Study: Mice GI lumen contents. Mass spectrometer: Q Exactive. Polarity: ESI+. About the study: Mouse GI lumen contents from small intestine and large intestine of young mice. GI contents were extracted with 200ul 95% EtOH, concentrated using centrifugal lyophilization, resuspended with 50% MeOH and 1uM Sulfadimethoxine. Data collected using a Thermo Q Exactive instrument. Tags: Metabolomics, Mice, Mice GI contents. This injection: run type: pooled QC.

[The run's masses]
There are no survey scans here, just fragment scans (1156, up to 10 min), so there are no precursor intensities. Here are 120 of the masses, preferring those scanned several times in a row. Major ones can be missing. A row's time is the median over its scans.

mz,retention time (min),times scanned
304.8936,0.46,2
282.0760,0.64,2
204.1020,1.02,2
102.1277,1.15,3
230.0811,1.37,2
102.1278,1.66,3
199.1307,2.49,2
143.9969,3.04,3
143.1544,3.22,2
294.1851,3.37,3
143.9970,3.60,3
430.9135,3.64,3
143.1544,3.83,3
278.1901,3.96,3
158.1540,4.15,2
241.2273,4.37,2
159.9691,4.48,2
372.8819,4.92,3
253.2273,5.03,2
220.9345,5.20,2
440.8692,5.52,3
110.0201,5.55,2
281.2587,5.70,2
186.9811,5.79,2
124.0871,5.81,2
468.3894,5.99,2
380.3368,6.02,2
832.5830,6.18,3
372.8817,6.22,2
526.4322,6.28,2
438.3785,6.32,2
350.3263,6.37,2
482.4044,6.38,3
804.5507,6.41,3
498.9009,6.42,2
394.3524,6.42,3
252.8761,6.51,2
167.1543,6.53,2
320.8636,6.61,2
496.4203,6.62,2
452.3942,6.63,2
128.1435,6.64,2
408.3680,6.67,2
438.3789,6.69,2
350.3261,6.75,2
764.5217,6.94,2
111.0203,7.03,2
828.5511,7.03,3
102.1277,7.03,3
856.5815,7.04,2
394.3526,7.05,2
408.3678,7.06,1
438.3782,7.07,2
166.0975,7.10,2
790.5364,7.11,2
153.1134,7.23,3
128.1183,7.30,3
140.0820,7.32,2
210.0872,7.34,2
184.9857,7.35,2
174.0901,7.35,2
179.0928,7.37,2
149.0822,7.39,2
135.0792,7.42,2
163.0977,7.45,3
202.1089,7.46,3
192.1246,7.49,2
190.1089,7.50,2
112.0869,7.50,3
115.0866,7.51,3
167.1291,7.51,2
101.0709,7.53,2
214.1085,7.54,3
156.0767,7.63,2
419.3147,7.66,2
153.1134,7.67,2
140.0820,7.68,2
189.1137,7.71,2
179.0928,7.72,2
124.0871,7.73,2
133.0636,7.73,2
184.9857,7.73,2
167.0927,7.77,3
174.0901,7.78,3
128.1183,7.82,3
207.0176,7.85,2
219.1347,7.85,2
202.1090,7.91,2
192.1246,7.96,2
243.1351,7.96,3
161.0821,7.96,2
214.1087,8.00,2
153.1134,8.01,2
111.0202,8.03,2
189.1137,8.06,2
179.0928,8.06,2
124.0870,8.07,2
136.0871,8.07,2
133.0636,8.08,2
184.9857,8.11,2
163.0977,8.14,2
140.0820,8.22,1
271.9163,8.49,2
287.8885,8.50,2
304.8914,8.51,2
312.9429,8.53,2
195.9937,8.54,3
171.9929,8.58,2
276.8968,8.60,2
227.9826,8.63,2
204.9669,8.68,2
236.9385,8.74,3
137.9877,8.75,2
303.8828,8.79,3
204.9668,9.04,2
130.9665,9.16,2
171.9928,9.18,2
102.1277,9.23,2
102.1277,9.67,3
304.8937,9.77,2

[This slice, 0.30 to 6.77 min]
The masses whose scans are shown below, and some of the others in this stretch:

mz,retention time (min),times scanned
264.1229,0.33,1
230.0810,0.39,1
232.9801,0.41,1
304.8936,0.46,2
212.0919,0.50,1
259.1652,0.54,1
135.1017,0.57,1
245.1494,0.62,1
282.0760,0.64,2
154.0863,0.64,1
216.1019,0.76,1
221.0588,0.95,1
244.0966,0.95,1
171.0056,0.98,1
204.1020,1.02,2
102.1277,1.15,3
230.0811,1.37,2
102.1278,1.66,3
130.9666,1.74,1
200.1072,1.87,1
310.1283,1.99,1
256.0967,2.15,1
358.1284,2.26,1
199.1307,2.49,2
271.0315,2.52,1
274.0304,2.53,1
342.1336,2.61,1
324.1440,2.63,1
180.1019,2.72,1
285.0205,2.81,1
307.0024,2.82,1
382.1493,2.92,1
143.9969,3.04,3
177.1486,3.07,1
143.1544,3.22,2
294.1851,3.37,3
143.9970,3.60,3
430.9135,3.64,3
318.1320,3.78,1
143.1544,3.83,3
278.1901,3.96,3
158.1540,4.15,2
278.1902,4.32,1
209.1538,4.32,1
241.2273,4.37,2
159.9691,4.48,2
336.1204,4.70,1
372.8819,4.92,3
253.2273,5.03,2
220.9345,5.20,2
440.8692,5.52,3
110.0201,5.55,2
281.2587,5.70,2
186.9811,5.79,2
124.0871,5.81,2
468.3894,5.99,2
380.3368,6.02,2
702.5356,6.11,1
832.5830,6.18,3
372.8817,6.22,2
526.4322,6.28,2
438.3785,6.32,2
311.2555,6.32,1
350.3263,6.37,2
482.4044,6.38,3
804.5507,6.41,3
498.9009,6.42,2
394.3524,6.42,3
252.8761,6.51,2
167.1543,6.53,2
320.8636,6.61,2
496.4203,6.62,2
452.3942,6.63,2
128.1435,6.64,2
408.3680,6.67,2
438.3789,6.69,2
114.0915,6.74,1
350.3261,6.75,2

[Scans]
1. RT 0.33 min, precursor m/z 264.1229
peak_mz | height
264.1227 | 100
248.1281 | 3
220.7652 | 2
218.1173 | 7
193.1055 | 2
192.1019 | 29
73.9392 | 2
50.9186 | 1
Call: Composition C14H18NO4+; not identified further. Confidence 0.99.
Fragment ions: m/z 264.1227 C14H18NO4+ precursor; m/z 218.1173 C13H16NO2+ (loss of CH2O2); m/z 192.1019 C11H14NO2+ (loss of C3H4O2)

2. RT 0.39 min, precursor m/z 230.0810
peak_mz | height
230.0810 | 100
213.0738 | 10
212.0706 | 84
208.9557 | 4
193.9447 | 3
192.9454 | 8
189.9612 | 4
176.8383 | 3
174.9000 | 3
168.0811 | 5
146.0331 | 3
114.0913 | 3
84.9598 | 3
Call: Ion C13H12NO3+, likely [M+H]+ of C13H11NO3; structure open. Confidence 0.95.
Fragment ions: m/z 230.0810 C13H12NO3+ precursor; m/z 212.0706 C13H10NO2+ (loss of H2O); m/z 168.0811 C12H10N+ (loss of CH2O3)

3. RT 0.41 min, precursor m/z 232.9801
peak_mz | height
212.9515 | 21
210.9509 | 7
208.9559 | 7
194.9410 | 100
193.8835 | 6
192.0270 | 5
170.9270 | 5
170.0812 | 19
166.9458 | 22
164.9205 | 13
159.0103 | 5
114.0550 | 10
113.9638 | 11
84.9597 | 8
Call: Reads as inorganic or metal-containing ion. Confidence 0.80.

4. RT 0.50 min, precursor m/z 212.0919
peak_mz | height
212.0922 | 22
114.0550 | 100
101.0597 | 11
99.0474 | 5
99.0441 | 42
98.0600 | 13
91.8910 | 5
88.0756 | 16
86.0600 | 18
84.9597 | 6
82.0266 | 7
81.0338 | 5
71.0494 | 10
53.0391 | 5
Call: Composition C10H14NO4+; not identified further. Confidence 0.99.
Fragment ions: m/z 212.0922 C10H14NO4+ precursor; m/z 114.0550 C5H8NO2+ (loss of C5H6O2); m/z 101.0597 C5H9O2+; m/z 99.0441 C5H7O2+; m/z 98.0600 C5H8NO+; m/z 88.0756 C4H10NO+; m/z 86.0600 C4H8NO+; m/z 81.0338 C5H5O+; m/z 71.0494 C4H7O+; m/z 53.0391 C4H5+

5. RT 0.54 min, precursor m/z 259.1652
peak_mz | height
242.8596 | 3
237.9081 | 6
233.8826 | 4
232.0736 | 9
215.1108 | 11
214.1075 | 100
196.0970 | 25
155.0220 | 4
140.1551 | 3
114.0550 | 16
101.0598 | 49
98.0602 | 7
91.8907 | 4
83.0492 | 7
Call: Composition C12H23N2O4+; not identified further. Confidence 0.99.
Fragment ions: m/z 214.1075 C10H16NO4+ (loss of C2H7N); m/z 196.0970 C10H14NO3+; m/z 114.0550 C5H8NO2+; m/z 101.0598 C5H9O2+; m/z 98.0602 C5H8NO+; m/z 83.0492 C5H7O+

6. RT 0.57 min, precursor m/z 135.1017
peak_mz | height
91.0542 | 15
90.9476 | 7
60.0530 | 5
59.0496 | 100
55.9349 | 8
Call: Ion C6H15O3+, likely [M+H]+ of C6H14O3; structure open. Confidence 0.98.
Ranked candidates for C6H14O3 [M+H]+: Diglyme, COCCOCCOC: 0.44; poly(propylene glycol) macromolecule, CC(O)COC(C)CO: 0.04; something else: 0.52
Fragment ions: m/z 59.0496 C3H7O+ (loss of C3H8O2)

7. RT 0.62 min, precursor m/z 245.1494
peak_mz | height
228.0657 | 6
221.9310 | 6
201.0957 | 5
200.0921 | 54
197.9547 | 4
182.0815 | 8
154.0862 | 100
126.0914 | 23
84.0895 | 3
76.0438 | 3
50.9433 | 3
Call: Composition C11H21N2O4+; not identified further. Confidence 0.99.
Fragment ions: m/z 200.0921 C9H14NO4+ (loss of C2H7N); m/z 182.0815 C9H12NO3+; m/z 154.0862 C8H12NO2+ (loss of C3H9NO2); m/z 126.0914 C7H12NO+

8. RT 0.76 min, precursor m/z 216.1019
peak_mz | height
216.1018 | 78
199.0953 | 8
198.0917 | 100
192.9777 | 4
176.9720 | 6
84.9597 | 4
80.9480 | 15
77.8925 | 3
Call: Ion C13H14NO2+, likely [M+H]+ of C13H13NO2; structure open. Confidence 0.94.
Fragment ions: m/z 216.1018 C13H14NO2+ precursor; m/z 198.0917 C13H12NO+ (loss of H2O)

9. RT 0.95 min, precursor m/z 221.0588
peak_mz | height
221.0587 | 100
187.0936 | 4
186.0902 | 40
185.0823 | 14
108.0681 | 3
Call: Ion C10H10ClN4+, likely [M+H]+ of C10H9ClN4; structure open. Confidence 0.98.
Ranked candidates for C10H9ClN4 [M+H]+: 4-N-(6-chloropyridazin-3-yl)benzene-1,4-diamine, Nc1ccc(Nc2ccc(Cl)nn2)cc1: 0.25; 4-N-(5-chloropyrimidin-2-yl)benzene-1,4-diamine, Nc1ccc(Nc2ncc(Cl)cn2)cc1: 0.04; Nc1ccc(Nc2nccc(Cl)n2)cc1 (in silico): 0.03; something else: 0.68
Fragment ions: m/z 221.0587 C10H10ClN4+ precursor; m/z 186.0902 C10H10N4+•; m/z 185.0823 C10H9N4+ (loss of HCl)

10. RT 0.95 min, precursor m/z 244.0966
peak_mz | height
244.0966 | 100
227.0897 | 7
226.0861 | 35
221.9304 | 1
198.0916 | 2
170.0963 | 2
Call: Ion C14H14NO3+, likely [M+H]+ of C14H13NO3; structure open. Confidence 0.95.
Ranked candidates for C14H13NO3 [M+H]+: Pyrenoline B, Cc1cc2cc3c(c(O)c2cn1)C(=O)CCC3O: 0.10; O=C1C=C2C=CC(O)CC23c2ccoc2CCN13: 0.05; something else: 0.85
Fragment ions: m/z 244.0966 C14H14NO3+ precursor; m/z 226.0861 C14H12NO2+ (loss of H2O); m/z 198.0916 C13H12NO+ (loss of CH2O2); m/z 170.0963 C12H12N+ (loss of C2H2O3)

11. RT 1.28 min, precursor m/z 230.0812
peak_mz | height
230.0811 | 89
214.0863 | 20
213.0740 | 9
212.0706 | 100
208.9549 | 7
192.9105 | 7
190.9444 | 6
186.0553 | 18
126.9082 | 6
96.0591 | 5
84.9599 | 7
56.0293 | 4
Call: Composition C13H12NO3+; not identified further. Confidence 1.00.
Fragment ions: m/z 230.0811 C13H12NO3+ precursor; m/z 212.0706 C13H10NO2+ (loss of H2O); m/z 186.0553 C11H8NO2+ (loss of C2H4O)

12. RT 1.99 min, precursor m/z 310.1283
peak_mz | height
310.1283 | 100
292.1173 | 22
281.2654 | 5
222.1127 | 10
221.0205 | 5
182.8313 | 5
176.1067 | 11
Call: Best ion formula, uncertain: C15H20NO6+. Confidence 0.73.
Ranked candidates for C15H19NO6 [M+H]+: COc1c(C)cc(CC(NC(C)=O)(C(=O)O)C(=O)O)cc1C: 0.16; 2-acetamido-2-[3-(4-methoxyphenyl)propyl]propanedioic acid, COc1ccc(CCCC(NC(C)=O)(C(=O)O)C(=O)O)cc1: 0.03; something else: 0.81
Fragment ions: m/z 310.1283 C15H20NO6+ precursor; m/z 292.1173 C15H18NO5+ (loss of H2O); m/z 222.1127 C12H16NO3+ (loss of C3H4O3); m/z 176.1067 C11H14NO+

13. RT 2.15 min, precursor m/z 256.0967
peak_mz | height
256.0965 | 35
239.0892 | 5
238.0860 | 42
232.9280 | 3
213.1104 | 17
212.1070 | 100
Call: Ion C15H14NO3+, likely [M+H]+ of C15H13NO3; structure open. Confidence 0.96.
Fragment ions: m/z 256.0965 C15H14NO3+ precursor; m/z 238.0860 C15H12NO2+ (loss of H2O); m/z 212.1070 C14H14NO+ (loss of CO2)

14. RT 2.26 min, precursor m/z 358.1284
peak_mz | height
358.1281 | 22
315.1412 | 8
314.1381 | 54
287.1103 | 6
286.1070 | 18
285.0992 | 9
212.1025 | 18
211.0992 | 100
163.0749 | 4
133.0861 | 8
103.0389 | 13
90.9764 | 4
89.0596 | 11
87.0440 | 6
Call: Ion C19H20NO6+; neutral C19H19NO6, RDBE 11; structure open.
Fragment ions: m/z 358.1281 C19H20NO6+ precursor; m/z 314.1381 C18H20NO4+ (loss of CO2); m/z 286.1070 C16H16NO4+ (loss of C3H4O2); m/z 211.0992 C14H13NO+•; m/z 163.0749 C10H11O2+; m/z 133.0861 C6H13O3+; m/z 103.0389 C4H7O3+; m/z 89.0596 C4H9O2+; m/z 87.0440 C4H7O2+

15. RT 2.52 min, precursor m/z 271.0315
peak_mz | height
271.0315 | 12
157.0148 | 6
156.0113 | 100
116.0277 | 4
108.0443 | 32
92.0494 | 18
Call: sulfamethizole, C9H10N4O2S2, [M+H]+, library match (level 2). SMILES Cc1nnc(NS(=O)(=O)c2ccc(N)cc2)s1. (Benzenoids > Benzene and substituted derivatives).
Fragment ions: m/z 271.0315 C9H11N4O2S2+ precursor; m/z 156.0113 C6H6NO2S+ (*S(=O)(=O)c1ccc(N)cc1); m/z 116.0277 C3H6N3S+; m/z 108.0443 C6H6NO+; m/z 92.0494 C6H6N+ (*c1ccc(N)cc1)

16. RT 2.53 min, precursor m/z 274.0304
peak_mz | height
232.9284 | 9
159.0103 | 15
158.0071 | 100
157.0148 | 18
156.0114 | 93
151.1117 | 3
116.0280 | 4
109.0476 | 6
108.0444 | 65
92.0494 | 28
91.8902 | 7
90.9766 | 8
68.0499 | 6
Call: By mass alone: 108.0444 C6H6NO+, 92.0494 C6H6N+, 68.0499 C4H6N+. Formula: undetermined. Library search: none.

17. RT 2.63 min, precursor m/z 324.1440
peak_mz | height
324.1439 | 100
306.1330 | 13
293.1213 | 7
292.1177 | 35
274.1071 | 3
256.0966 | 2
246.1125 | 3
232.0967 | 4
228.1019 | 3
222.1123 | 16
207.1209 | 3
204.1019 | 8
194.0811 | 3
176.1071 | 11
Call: Ion C16H22NO6+, likely [M+H]+ of C16H21NO6; structure open. Confidence 0.73.
Fragment ions: m/z 324.1439 C16H22NO6+ precursor; m/z 306.1330 C16H20NO5+ (loss of H2O); m/z 292.1177 C15H18NO5+ (loss of CH4O); m/z 274.1071 C15H16NO4+; m/z 256.0966 C15H14NO3+; m/z 246.1125 C14H16NO3+ (loss of C2H6O3); m/z 232.0967 C13H14NO3+ (loss of C3H8O3); m/z 228.1019 C14H14NO2+; m/z 222.1123 C12H16NO3+; m/z 204.1019 C12H14NO2+; m/z 194.0811 C10H12NO3+; m/z 176.1071 C11H14NO+

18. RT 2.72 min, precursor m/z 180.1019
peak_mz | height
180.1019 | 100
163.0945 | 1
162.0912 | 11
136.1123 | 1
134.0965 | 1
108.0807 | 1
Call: Ion C10H14NO2+, likely [M+H]+ of C10H13NO2; structure open. Confidence 0.91.
Fragment ions: m/z 180.1019 C10H14NO2+ precursor; m/z 162.0912 C10H12NO+ (loss of H2O); m/z 136.1123 C9H14N+ (loss of CO2); m/z 134.0965 C9H12N+ (loss of CH2O2); m/z 108.0807 C7H10N+ (loss of C3H4O2)

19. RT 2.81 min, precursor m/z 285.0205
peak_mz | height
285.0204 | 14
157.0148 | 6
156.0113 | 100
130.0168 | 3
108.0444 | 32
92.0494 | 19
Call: C10H9ClN4O2S, seen as [M+H]+. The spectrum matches Sulfachloropyridazine, Nc1ccc(S(=O)(=O)Nc2ccc(Cl)nn2)cc1 (MSI level 2). Could also be Sulfaclozine (Nc1ccc(S(=O)(=O)Nc2cncc(Cl)n2)cc1).
Fragment ions: m/z 285.0204 C10H10ClN4O2S+ precursor; m/z 156.0113 C6H6NO2S+; m/z 130.0168 C4H5ClN3+; m/z 108.0444 C6H6NO+; m/z 92.0494 C6H6N+

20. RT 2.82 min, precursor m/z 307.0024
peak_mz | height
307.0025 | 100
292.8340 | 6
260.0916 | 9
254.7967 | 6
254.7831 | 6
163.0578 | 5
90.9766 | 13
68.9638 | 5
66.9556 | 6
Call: Appears at about the same time as scan 19, and the two masses fit one molecule, C10H9ClN4O2S, as [M+H]+ there and [M+Na]+ here. That would make the ion C10H9ClN4NaO2S+.

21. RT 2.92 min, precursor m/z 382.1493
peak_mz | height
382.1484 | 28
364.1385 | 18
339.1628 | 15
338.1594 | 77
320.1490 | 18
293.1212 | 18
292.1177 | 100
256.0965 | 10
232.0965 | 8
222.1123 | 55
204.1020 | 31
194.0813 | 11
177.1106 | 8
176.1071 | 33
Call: Composition C18H24NO8+; not identified further. Confidence 0.92.
Fragment ions: m/z 382.1484 C18H24NO8+ precursor; m/z 364.1385 C18H22NO7+ (loss of H2O); m/z 338.1594 C17H24NO6+ (loss of CO2); m/z 320.1490 C17H22NO5+ (loss of CH2O3); m/z 292.1177 C15H18NO5+ (loss of C3H6O3); m/z 256.0965 C15H14NO3+; m/z 232.0965 C13H14NO3+; m/z 222.1123 C12H16NO3+; m/z 204.1020 C12H14NO2+; m/z 194.0813 C10H12NO3+; m/z 176.1071 C11H14NO+

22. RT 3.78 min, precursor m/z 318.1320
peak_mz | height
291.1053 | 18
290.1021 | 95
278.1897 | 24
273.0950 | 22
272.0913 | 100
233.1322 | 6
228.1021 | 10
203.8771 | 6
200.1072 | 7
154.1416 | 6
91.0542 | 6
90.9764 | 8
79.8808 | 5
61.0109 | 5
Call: Neutral losses: C2H6O to 272.0913. By mass alone: 91.0542 C7H7+. Formula: undetermined. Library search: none.

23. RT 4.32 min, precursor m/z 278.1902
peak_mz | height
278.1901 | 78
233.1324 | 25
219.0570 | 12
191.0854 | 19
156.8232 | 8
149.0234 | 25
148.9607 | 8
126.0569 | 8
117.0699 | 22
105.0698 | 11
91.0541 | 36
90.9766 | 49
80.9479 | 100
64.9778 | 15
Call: Composition C20H24N+; not identified further. Much of the strong signal is not assigned to this ion.

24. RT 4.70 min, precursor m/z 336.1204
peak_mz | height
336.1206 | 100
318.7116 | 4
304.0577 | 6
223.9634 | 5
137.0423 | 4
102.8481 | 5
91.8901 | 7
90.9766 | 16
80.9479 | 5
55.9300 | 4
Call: Composition C18H19NNaO4+; not identified further. Another ion of the same compound would help confirm this.

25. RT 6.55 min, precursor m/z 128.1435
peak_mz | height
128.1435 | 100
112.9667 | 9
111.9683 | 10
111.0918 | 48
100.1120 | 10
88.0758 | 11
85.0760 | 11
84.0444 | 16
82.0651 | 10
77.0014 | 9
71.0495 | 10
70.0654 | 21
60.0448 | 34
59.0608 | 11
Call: Best ion formula, uncertain: C8H18N+. Much of the strong signal is not assigned to this ion.

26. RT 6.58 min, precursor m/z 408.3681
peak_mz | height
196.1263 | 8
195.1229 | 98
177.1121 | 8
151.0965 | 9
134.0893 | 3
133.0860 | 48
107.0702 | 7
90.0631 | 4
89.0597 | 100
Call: [M+NH4]+ of C22H46O5; a weak lead is 2-[2-[2-(2-tetradecoxyethoxy)ethoxy]ethoxy]ethanol, CCCCCCCCCCCCCCOCCOCCOCCOCCO or something close to it. Confidence 0.64. Likely class: Organooxygen compounds.
Fragment ions: m/z 195.1229 C8H19O5+; m/z 151.0965 C6H15O4+; m/z 107.0702 C4H11O3+

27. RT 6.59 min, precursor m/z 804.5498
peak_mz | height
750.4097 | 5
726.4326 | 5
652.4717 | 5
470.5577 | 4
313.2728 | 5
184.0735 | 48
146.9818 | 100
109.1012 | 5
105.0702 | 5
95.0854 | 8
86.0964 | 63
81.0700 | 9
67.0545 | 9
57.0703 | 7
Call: Ion C44H80NNaO8P+, likely [M+Na]+ of C44H80NO8P; structure open. Confidence 0.73. Likely class: Glycerophospholipids.
Fragment ions: m/z 313.2728 C19H37O3+; m/z 146.9818 C2H5NaO4P+; m/z 109.1012 C8H13+; m/z 105.0702 C8H9+; m/z 95.0854 C7H11+; m/z 86.0964 C5H12N+; m/z 81.0700 C6H9+; m/z 67.0545 C5H7+; m/z 57.0703 C4H9+

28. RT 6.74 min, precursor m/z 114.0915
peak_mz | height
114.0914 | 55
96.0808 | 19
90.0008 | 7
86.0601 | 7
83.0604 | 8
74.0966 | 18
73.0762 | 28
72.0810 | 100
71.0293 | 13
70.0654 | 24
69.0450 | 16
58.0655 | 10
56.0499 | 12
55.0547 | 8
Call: Ion C6H12NO+, likely [M+H]+ of C6H11NO; structure open. Confidence 0.78.
Ranked candidates for C6H11NO [M+H]+: Caprolactam, OC1=NCCCCC1: 0.47; 3-iminohexan-2-one, CCCC(=N)C(C)=O: 0.06; something else: 0.47
Fragment ions: m/z 114.0914 C6H12NO+ precursor; m/z 96.0808 C6H10N+ (loss of H2O); m/z 86.0601 C4H8NO+ (loss of C2H4); m/z 72.0810 C4H10N+ (loss of C2H2O); m/z 70.0654 C4H8N+ (loss of C2H4O); m/z 58.0655 C3H8N+ (loss of C3H4O); m/z 56.0499 C3H6N+ (loss of C3H6O); m/z 55.0547 C4H7+ (loss of C2H5NO)

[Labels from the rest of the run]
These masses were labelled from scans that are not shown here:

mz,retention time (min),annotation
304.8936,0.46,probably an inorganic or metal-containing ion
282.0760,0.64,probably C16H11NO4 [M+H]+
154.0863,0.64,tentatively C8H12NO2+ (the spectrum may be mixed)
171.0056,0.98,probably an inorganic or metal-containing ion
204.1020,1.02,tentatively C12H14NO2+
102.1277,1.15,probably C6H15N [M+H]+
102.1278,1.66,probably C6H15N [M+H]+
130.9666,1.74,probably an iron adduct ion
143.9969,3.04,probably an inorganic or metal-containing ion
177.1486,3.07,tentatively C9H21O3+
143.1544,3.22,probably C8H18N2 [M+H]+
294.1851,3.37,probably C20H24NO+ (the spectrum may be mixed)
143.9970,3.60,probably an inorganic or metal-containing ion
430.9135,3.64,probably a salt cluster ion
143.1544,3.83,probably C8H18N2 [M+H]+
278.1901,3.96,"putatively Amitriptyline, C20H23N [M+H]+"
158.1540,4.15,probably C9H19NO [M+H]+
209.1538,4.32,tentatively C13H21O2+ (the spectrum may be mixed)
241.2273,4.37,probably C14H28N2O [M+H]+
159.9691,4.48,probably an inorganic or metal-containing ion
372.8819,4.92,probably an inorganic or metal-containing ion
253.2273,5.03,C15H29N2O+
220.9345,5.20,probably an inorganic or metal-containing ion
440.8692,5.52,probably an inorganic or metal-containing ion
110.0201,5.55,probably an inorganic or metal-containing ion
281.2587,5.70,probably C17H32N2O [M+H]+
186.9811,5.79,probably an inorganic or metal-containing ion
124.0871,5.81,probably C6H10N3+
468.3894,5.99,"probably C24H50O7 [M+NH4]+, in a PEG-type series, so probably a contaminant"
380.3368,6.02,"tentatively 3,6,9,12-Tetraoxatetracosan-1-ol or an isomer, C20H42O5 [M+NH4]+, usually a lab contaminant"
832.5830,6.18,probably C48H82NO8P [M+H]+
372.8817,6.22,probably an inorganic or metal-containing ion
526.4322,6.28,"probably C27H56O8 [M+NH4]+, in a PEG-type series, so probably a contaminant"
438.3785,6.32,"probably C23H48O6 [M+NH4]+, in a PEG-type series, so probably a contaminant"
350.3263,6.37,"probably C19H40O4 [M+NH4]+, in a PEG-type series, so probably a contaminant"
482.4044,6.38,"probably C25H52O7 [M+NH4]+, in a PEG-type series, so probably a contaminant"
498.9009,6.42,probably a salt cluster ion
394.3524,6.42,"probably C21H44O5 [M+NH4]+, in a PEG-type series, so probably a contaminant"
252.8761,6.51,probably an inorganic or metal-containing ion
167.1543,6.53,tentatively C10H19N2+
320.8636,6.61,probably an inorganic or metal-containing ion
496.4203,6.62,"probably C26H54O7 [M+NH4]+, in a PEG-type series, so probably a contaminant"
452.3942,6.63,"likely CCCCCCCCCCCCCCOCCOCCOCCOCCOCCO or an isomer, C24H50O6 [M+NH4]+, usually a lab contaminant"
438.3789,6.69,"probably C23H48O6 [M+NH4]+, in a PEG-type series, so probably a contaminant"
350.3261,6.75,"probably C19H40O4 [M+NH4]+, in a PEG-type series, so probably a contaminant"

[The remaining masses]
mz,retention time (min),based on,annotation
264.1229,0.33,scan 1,C14H18NO4+
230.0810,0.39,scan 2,probably C13H11NO3 [M+H]+
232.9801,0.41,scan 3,probably an inorganic or metal-containing ion
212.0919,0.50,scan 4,C10H14NO4+
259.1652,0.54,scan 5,C12H23N2O4+
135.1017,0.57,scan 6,probably C6H14O3 [M+H]+
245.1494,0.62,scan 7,C11H21N2O4+
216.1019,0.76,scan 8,probably C13H13NO2 [M+H]+
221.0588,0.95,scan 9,probably C10H9ClN4 [M+H]+
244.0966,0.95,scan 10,probably C14H13NO3 [M+H]+
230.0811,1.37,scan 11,C13H12NO3+
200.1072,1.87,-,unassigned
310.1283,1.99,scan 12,tentatively C15H20NO6+
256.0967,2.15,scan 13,probably C15H13NO3 [M+H]+
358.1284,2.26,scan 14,C19H20NO6+
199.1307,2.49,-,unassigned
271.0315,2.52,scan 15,"putatively sulfamethizole, C9H10N4O2S2 [M+H]+, often an added standard"
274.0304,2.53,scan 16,unassigned
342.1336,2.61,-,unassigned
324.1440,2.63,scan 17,probably C16H21NO6 [M+H]+
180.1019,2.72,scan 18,probably C10H13NO2 [M+H]+
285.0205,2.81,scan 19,"putatively Sulfachloropyridazine or an isomer, C10H9ClN4O2S [M+H]+, often an added standard"
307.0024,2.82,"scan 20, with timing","probably [M+Na]+ of the molecule that gives 285.0205 (putatively Sulfachloropyridazine or an isomer), often an added standard"
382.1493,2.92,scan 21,C18H24NO8+
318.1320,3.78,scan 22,unassigned
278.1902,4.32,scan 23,probably C20H24N+ (the spectrum may be mixed)
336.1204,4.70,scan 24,probably C18H19NNaO4+
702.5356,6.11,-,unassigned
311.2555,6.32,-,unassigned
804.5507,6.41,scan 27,probably C44H80NO8P [M+Na]+
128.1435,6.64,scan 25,tentatively C8H18N+ (the spectrum may be mixed)
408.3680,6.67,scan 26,"tentatively 2-[2-[2-(2-tetradecoxyethoxy)ethoxy]ethoxy]ethanol or an isomer, C22H46O5 [M+NH4]+, usually a lab contaminant"
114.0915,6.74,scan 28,probably C6H11NO [M+H]+

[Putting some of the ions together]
- At 2.81 min, 2 masses probably come from one molecule, putatively Sulfachloropyridazine or an isomer (C10H9ClN4O2S), often an added standard: 285.0205 [M+H]+ and 307.0024 [M+Na]+.